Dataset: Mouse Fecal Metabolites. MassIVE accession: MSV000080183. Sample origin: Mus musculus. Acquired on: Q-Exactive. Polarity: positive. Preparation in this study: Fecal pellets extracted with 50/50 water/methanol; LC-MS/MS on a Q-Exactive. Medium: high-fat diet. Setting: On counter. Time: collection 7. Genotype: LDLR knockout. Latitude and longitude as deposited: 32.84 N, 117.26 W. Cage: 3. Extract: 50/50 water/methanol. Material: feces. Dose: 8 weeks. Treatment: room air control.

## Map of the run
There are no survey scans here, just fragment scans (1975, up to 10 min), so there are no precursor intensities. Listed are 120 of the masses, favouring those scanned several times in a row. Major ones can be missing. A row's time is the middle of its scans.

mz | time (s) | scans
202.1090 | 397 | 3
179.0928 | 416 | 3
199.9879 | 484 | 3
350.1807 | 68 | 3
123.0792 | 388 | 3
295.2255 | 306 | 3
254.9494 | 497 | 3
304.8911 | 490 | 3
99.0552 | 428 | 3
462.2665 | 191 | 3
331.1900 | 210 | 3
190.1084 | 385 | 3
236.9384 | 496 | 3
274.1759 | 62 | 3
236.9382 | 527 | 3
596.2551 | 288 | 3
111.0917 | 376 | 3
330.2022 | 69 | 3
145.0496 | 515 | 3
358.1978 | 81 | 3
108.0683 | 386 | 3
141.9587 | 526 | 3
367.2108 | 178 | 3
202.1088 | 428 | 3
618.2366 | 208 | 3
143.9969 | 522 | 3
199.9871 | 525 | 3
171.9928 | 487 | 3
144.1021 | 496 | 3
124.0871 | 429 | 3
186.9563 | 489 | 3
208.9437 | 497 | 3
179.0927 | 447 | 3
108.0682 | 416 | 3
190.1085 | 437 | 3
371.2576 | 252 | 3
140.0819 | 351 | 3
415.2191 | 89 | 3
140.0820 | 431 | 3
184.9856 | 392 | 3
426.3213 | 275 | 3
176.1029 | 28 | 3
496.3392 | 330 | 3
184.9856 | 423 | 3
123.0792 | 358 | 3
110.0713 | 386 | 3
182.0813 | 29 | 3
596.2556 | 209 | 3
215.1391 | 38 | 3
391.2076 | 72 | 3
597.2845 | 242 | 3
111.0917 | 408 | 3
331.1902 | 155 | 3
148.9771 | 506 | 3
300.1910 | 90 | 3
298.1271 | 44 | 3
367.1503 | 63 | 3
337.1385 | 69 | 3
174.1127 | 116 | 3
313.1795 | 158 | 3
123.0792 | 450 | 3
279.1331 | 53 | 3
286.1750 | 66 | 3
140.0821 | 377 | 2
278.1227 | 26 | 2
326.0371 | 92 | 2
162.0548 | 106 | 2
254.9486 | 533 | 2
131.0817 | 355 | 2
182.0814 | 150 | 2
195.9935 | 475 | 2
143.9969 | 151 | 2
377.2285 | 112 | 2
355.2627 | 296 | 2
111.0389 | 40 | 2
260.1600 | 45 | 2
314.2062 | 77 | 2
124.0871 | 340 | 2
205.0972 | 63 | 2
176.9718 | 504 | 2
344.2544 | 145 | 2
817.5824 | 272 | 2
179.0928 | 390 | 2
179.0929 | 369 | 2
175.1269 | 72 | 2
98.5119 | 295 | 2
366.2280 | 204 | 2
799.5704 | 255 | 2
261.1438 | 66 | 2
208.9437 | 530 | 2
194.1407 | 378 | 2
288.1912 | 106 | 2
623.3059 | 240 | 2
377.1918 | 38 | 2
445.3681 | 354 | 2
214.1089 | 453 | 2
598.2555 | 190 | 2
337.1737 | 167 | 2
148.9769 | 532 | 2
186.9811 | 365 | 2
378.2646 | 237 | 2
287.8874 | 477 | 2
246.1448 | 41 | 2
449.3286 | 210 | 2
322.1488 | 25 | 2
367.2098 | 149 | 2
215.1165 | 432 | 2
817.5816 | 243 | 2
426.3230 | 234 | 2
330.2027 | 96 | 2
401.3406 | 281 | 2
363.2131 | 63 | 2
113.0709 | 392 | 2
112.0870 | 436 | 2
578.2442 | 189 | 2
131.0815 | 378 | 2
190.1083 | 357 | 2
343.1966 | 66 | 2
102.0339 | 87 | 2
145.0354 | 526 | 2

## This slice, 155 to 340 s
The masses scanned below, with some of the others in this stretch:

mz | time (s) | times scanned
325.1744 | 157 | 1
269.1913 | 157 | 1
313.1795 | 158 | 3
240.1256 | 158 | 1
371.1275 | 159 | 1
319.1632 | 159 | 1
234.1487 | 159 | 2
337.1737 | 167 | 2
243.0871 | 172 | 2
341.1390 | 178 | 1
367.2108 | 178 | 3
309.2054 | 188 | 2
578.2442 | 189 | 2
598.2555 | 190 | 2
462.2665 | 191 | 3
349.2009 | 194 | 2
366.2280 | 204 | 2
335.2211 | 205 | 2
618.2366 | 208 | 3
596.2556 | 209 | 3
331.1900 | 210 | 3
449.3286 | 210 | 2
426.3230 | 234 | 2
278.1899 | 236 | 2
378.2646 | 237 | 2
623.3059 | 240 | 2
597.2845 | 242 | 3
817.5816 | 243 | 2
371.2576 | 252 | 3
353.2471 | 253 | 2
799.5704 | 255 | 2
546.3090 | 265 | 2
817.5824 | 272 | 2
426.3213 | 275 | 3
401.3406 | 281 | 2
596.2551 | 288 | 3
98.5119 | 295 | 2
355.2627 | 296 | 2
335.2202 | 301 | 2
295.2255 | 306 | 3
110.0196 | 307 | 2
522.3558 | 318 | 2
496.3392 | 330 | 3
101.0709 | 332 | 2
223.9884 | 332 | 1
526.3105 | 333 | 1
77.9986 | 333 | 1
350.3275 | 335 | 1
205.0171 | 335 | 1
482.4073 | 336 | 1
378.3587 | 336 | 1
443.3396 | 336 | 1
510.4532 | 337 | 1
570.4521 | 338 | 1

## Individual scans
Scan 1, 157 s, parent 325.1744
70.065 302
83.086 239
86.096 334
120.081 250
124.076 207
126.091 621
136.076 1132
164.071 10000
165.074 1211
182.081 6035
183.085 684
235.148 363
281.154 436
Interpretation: Best ion formula, uncertain: C19H26NaO3+. Another ion of the same compound would help confirm this. Much of the strong signal is not assigned to this ion.

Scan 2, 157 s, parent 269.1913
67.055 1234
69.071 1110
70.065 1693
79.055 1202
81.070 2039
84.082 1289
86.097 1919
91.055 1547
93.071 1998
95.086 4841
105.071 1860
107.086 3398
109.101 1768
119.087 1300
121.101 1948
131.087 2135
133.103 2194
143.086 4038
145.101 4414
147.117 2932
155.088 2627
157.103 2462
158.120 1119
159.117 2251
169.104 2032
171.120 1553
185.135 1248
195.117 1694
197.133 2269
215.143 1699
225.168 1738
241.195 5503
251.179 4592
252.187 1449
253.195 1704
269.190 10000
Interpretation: Losses from the precursor: H2O to 251.179. Fragments with one fitting formula: 159.117 C12H15+, 147.117 C11H15+, 145.101 C11H13+, 143.086 C11H11+, 121.101 C9H13+, 109.101 C8H13+, 107.086 C8H11+, 105.071 C8H9+, 95.086 C7H11+, 93.071 C7H9+, 91.055 C7H7+, 81.070 C6H9+, 79.055 C6H7+, 69.071 C5H9+, 67.055 C5H7+.

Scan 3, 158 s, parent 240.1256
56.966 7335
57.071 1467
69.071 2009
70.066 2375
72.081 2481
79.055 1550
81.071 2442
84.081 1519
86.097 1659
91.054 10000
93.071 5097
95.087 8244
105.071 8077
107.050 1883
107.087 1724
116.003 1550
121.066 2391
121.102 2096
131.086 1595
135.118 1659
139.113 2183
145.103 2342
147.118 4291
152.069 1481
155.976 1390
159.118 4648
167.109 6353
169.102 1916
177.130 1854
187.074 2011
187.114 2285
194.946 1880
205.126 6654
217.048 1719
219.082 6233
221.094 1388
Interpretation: Fragments with one fitting formula: 169.102 C13H13+, 147.118 C11H15+, 131.086 C10H11+, 121.102 C9H13+, 121.066 C8H9O+, 107.087 C8H11+, 107.050 C7H7O+, 105.071 C8H9+, 95.087 C7H11+, 93.071 C7H9+, 91.054 C7H7+, 86.097 C5H12N+, 84.081 C5H10N+, 81.071 C6H9+, 79.055 C6H7+, 72.081 C4H10N+, 70.066 C4H8N+, 69.071 C5H9+, 57.071 C4H9+. Formula candidates: C12H19ClN3+ 0.09.

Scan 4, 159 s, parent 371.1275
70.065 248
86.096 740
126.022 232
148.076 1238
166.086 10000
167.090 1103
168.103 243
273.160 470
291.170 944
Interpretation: Fragments with one fitting formula: 86.096 C5H12N+. Formula candidates: C16H23N2O6S+ 0.26.

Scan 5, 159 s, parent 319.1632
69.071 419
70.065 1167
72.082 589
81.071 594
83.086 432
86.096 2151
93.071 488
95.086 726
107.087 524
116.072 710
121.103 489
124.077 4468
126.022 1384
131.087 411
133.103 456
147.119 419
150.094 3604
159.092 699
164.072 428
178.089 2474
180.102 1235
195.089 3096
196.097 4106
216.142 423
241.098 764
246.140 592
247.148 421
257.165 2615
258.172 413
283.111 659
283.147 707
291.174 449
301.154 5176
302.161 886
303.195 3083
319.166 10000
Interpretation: Ion C17H23N2O4+, likely [M+H]+ of C17H22N2O4; structure open. A better scan would help confirm this.
Annotated peaks:
  69.071: C5H9+
  70.065: C4H8N+
  72.082: C4H10N+
  81.071: C6H9+
  83.086: C6H11+
  86.096: C5H12N+
  93.071: C7H9+
  95.086: C7H11+
  107.087: C8H11+
  159.092: C10H11N2+
  180.102: C10H14NO2+
  196.097: C10H14NO3+
  241.098: C14H13N2O2+
  257.165: C16H21N2O+ (CH2O3 lost)
  301.154: C17H21N2O3+ (H2O lost)
  319.166: C17H23N2O4+ precursor

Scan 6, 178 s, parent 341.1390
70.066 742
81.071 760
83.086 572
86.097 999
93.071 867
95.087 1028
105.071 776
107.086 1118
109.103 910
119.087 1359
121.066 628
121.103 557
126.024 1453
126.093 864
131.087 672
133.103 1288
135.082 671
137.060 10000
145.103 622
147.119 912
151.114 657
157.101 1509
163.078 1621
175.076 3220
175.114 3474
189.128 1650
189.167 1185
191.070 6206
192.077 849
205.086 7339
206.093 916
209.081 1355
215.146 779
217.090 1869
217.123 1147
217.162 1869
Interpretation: Best ion formula, uncertain: C20H21O5+.
Annotated peaks:
  81.071: C6H9+
  83.086: C6H11+
  93.071: C7H9+
  95.087: C7H11+
  105.071: C8H9+
  107.086: C8H11+
  121.066: C8H9O+
  137.060: C8H9O2+
  157.101: C12H13+
  175.076: C11H11O2+
  189.128: C13H17O+
  191.070: C11H11O3+
  205.086: C12H13O3+
  209.081: C11H13O4+
  217.123: C14H17O2+

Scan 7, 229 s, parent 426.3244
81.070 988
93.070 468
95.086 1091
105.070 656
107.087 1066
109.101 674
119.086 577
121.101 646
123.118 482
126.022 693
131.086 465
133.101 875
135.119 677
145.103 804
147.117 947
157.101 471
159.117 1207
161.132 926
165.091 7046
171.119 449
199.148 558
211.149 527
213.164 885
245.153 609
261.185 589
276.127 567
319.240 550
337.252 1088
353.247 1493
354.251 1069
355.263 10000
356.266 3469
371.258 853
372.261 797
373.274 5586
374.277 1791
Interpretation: Tentatively Muricholic acid, CC(CCC(=O)O)C1CCC2C3C(O)C(O)C4CC(O)CCC4(C)C3CCC12C (C24H40O5, [M+NH4]+). A better scan would help confirm this.
Annotated peaks:
  81.070: C6H9+
  93.070: C7H9+
  95.086: C7H11+
  105.070: C8H9+
  107.087: C8H11+
  109.101: C8H13+
  119.086: C9H11+
  121.101: C9H13+
  131.086: C10H11+
  133.101: C10H13+
  147.117: C11H15+
  157.101: C12H13+
  159.117: C12H15+
  161.132: C12H17+
  165.091: C10H13O2+
  199.148: C15H19+
  211.149: C16H19+
  213.164: C16H21+
  337.252: C24H33O+
  355.263: C24H35O2+
  373.274: C24H37O3+ (2 H2O + NH3 lost)
Chance of each structure for C24H40O5 [M+NH4]+:
  Muricholic acid, CC(CCC(=O)O)C1CCC2C3C(O)C(O)C4CC(O)CCC4(C)C3CCC12C 67%
  CC(CCC(=O)O)C1CCC2C3C(O)CC4CC(O)CCC4(C)C3C(O)CC12C 4%
  none of these 29%

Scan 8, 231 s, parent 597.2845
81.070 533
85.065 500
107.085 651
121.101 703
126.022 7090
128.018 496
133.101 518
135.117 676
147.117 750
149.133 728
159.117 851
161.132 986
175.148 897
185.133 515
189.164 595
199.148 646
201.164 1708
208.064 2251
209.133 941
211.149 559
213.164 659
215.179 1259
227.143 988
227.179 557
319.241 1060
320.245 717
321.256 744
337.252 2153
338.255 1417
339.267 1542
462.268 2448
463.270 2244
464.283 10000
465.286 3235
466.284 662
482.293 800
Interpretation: Tentatively Taurochenodeoxycholic acid 3-sulfate, CC(CCC(=O)NCCS(=O)(=O)O)C1CCC2C3C(O)CC4CC(OS(=O)(=O)O)CCC4(C)C3CCC12C or a related isomer (C26H45NO9S2, [M+NH4]+).
Annotated peaks:
  81.070: C6H9+
  85.065: C5H9O+
  107.085: C8H11+
  121.101: C9H13+
  126.022: C2H8NO3S+
  133.101: C10H13+
  135.117: C10H15+
  147.117: C11H15+
  149.133: C11H17+
  159.117: C12H15+
  161.132: C12H17+
  175.148: C13H19+
  185.133: C14H17+
  189.164: C14H21+
  199.148: C15H19+
  201.164: C15H21+
  208.064: C7H14NO4S+
  211.149: C16H19+
  213.164: C16H21+
  215.179: C16H23+
  227.143: C16H19O+
  227.179: C17H23+
  338.255: C16H36NO6+
  463.270: C23H43O7S+
  482.293: C23H48NO5S2+
Chance of each structure for C26H45NO9S2 [M+NH4]+:
  Taurochenodeoxycholic acid 3-sulfate, CC(CCC(=O)NCCS(=O)(=O)O)C1CCC2C3C(O)CC4CC(OS(=O)(=O)O)CCC4(C)C3CCC12C 18%
  Taurochenodeoxycholic acid 7-sulfate, CC(CCC(=O)NCCS(=O)(=O)O)C1CCC2C3C(OS(=O)(=O)O)CC4CC(O)CCC4(C)C3CCC12C 4%
  none of these 78%

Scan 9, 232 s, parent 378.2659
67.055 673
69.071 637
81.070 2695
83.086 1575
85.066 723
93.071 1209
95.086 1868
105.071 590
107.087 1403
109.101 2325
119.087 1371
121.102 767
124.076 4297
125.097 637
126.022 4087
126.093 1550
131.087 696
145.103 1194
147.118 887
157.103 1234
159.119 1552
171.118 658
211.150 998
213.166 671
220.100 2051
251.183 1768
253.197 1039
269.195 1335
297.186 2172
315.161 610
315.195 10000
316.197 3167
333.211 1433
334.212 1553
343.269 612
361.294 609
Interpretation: Best ion formula, uncertain: C22H36NO4+.
Annotated peaks:
  67.055: C5H7+
  69.071: C5H9+
  81.070: C6H9+
  83.086: C6H11+
  85.066: C5H9O+
  93.071: C7H9+
  95.086: C7H11+
  105.071: C8H9+
  107.087: C8H11+
  109.101: C8H13+
  121.102: C9H13+
  124.076: C7H10NO+
  125.097: C8H13O+
  147.118: C11H15+
  253.197: C19H25+
  297.186: C20H25O2+
  315.195: C20H27O3+

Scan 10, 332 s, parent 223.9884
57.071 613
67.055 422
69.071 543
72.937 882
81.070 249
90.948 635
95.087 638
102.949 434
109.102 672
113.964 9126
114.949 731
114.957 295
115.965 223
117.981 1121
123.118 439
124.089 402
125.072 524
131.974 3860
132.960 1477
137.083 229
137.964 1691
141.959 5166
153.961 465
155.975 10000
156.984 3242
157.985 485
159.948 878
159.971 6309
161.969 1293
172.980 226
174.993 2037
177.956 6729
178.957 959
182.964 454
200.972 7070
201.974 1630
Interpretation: Likely inorganic or metal-containing ion.

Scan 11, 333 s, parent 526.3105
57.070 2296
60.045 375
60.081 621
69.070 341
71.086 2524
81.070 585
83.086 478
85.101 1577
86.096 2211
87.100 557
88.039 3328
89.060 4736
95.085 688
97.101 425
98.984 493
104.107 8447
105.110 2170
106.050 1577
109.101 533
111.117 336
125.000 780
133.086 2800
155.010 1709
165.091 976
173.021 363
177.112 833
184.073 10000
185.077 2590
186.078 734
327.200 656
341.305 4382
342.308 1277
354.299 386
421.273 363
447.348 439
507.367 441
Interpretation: Tentatively the lipid LPS 18:0 (C24H48NO9P, [M+H]+). A better scan would help confirm this.
Annotated peaks:
  57.070: C4H9+
  60.081: C3H10N+
  71.086: C5H11+
  81.070: C6H9+
  83.086: C6H11+
  85.101: C6H13+
  86.096: C5H12N+
  88.039: C3H6NO2+
  89.060: C4H9O2+
  95.085: C7H11+
  97.101: C7H13+
  98.984: H4O4P+
  104.107: C5H14NO+
  106.050: C3H8NO3+
  109.101: C8H13+
  125.000: C2H6O4P+
  133.086: C6H13O3+
  155.010: C3H8O5P+
  165.091: C10H13O2+
  177.112: C8H17O4+
  184.073: C5H15NO4P+
  341.305: C21H41O3+

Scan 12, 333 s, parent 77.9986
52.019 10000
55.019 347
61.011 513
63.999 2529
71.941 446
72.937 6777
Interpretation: Likely inorganic or metal-containing ion. A better scan would help confirm this.

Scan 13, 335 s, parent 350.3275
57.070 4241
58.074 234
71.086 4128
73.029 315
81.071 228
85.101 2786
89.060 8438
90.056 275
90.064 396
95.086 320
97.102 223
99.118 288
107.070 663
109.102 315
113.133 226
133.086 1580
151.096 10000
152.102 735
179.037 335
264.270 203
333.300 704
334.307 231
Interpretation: Tentatively 2-[2-(2-tridecoxyethoxy)ethoxy]ethanol, CCCCCCCCCCCCCOCCOCCOCCO or a related isomer (C19H40O4, [M+NH4]+). Class: Organooxygen compounds.
Annotated peaks:
  57.070: C4H9+
  71.086: C5H11+
  85.101: C6H13+
  107.070: C4H11O3+
  151.096: C6H15O4+
  333.300: C19H41O4+ (NH3 lost)

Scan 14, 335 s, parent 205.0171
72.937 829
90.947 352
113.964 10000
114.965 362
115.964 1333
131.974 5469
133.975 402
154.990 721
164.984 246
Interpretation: Likely inorganic or metal-containing ion.

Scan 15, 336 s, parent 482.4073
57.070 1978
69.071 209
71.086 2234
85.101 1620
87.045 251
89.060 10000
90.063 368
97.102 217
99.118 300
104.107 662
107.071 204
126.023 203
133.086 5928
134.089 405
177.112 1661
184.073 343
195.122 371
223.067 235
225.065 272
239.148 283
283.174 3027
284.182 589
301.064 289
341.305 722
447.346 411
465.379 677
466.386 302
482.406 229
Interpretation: Ion C25H56NO7+, likely [M+NH4]+ of C25H52O7; structure open. Class: Organooxygen compounds.
Annotated peaks:
  57.070: C4H9+
  71.086: C5H11+
  85.101: C6H13+
  283.174: C12H27O7+
  465.379: C25H53O7+ (NH3 lost)
  482.406: C25H56NO7+ precursor
Chance of each structure for C25H52O7 [M+NH4]+:
  CCCCCCCCCCCCCOCCOCCOCCOCCOCCOCCO 28%
  CCCCCCCCCCCC(C)OCCOCCOCCOCCOCCOCCO (in silico) 6%
  none of these 66%

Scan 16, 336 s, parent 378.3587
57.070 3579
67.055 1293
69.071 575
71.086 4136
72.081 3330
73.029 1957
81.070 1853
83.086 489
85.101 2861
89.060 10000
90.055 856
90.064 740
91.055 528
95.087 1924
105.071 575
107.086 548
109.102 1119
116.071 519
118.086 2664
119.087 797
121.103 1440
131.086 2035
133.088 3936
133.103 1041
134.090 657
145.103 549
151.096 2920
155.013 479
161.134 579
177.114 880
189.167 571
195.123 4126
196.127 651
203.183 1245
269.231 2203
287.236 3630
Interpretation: The ion is C21H48NO4+. Class: Organooxygen compounds. A better scan would help confirm this.
Annotated peaks:
  57.070: C4H9+
  67.055: C5H7+
  69.071: C5H9+
  71.086: C5H11+
  73.029: C3H5O2+
  81.070: C6H9+
  83.086: C6H11+
  85.101: C6H13+
  91.055: C7H7+
  95.087: C7H11+
  105.071: C8H9+
  107.086: C8H11+
  109.102: C8H13+
  119.087: C9H11+
  151.096: C6H15O4+

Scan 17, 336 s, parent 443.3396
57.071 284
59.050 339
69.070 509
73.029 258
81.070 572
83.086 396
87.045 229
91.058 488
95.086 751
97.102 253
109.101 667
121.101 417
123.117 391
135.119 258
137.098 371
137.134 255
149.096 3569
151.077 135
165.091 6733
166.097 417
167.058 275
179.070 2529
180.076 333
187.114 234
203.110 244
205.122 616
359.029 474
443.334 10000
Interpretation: Fragments with one fitting formula: 123.117 C9H15+, 121.101 C9H13+, 109.101 C8H13+, 95.086 C7H11+, 83.086 C6H11+, 81.070 C6H9+, 69.070 C5H9+, 59.050 C3H7O+.

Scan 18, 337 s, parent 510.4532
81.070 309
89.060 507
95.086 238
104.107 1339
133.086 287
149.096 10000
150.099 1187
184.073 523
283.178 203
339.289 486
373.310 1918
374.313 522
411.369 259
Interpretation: Fragments with one fitting formula: 104.107 C5H14NO+, 89.060 C4H9O2+. Formula candidates: C31H60NO4+ 0.34.

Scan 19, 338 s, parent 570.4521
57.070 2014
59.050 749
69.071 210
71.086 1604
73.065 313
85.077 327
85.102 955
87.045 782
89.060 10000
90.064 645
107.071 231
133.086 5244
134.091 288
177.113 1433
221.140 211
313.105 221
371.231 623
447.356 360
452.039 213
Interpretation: Ion C29H64NO9+, likely [M+NH4]+ of C29H60O9; structure open. Class: Organooxygen compounds.
Annotated peaks:
  57.070: C4H9+
  59.050: C3H7O+
  71.086: C5H11+
  85.102: C6H13+
  87.045: C4H7O2+
  89.060: C4H9O2+
  133.086: C6H13O3+
  177.113: C8H17O4+
Chance of each structure for C29H60O9 [M+NH4]+:
  CCCCCCCCCCCCCOCCOCCOCCOCCOCCOCCOCCOCCO 22%
  CCCCCCCCCCCC(C)OCCOCCOCCOCCOCCOCCOCCOCCO 15%
  none of these 63%

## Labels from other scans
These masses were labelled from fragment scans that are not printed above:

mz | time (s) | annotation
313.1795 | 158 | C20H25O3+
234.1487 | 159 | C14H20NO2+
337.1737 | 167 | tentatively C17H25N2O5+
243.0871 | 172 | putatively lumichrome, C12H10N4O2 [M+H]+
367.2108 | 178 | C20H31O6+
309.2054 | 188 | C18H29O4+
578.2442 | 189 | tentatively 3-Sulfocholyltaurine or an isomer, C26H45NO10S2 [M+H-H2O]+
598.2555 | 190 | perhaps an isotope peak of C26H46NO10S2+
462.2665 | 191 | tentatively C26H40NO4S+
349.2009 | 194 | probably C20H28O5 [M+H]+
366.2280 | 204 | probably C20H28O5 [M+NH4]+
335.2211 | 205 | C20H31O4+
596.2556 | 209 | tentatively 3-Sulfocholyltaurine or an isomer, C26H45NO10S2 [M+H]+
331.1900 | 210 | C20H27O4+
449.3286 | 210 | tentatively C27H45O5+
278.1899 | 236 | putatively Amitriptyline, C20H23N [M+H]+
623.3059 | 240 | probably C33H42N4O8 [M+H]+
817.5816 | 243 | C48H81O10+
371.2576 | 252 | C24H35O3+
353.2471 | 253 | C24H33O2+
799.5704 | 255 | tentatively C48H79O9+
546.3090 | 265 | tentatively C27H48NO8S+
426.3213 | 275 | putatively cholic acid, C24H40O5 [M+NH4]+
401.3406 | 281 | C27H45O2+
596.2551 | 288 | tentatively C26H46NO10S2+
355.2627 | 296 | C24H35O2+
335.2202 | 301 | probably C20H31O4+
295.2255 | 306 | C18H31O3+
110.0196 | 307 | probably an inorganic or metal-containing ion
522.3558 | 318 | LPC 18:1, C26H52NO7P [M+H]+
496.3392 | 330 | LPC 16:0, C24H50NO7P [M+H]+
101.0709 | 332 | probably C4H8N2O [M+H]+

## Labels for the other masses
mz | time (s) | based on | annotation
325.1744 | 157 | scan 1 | tentatively C19H26NaO3+ (the spectrum may be mixed)
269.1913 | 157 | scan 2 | unknown
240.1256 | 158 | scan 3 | unknown
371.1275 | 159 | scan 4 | unknown
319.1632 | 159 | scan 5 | probably C17H22N2O4 [M+H]+
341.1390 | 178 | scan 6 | tentatively C20H21O5+
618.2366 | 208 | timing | probably [M+Na]+ of the molecule that gives 596.2556 (tentatively 3-Sulfocholyltaurine or an isomer)
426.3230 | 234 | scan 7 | tentatively Muricholic acid, C24H40O5 [M+NH4]+
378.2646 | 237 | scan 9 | tentatively C22H36NO4+
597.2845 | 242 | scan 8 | tentatively Taurochenodeoxycholic acid 3-sulfate or an isomer, C26H45NO9S2 [M+NH4]+
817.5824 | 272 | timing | probably [2M+H]+ of the molecule that gives 426.3213 (putatively cholic acid)
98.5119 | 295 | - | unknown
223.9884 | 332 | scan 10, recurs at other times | probably an inorganic or metal-containing ion (perhaps background, or a peak's tail)
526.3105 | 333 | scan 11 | tentatively LPS 18:0, C24H48NO9P [M+H]+
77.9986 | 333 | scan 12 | probably an inorganic or metal-containing ion
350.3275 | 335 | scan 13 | tentatively 2-[2-(2-tridecoxyethoxy)ethoxy]ethanol or an isomer, C19H40O4 [M+NH4]+, usually a lab contaminant
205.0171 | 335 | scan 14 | probably an inorganic or metal-containing ion
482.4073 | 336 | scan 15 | probably C25H52O7 [M+NH4]+
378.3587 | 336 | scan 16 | probably C21H48NO4+
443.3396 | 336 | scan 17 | unknown
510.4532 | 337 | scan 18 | unknown
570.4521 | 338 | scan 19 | probably C29H60O9 [M+NH4]+

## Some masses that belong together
- At 209 s, 2 masses probably come from one molecule, tentatively 3-Sulfocholyltaurine or an isomer (C26H45NO10S2): 596.2556 [M+H]+ and 618.2366 [M+Na]+.
- At 275 s, 2 masses probably come from one molecule, putatively cholic acid (C24H40O5): 426.3213 [M+NH4]+ and 817.5824 [2M+H]+.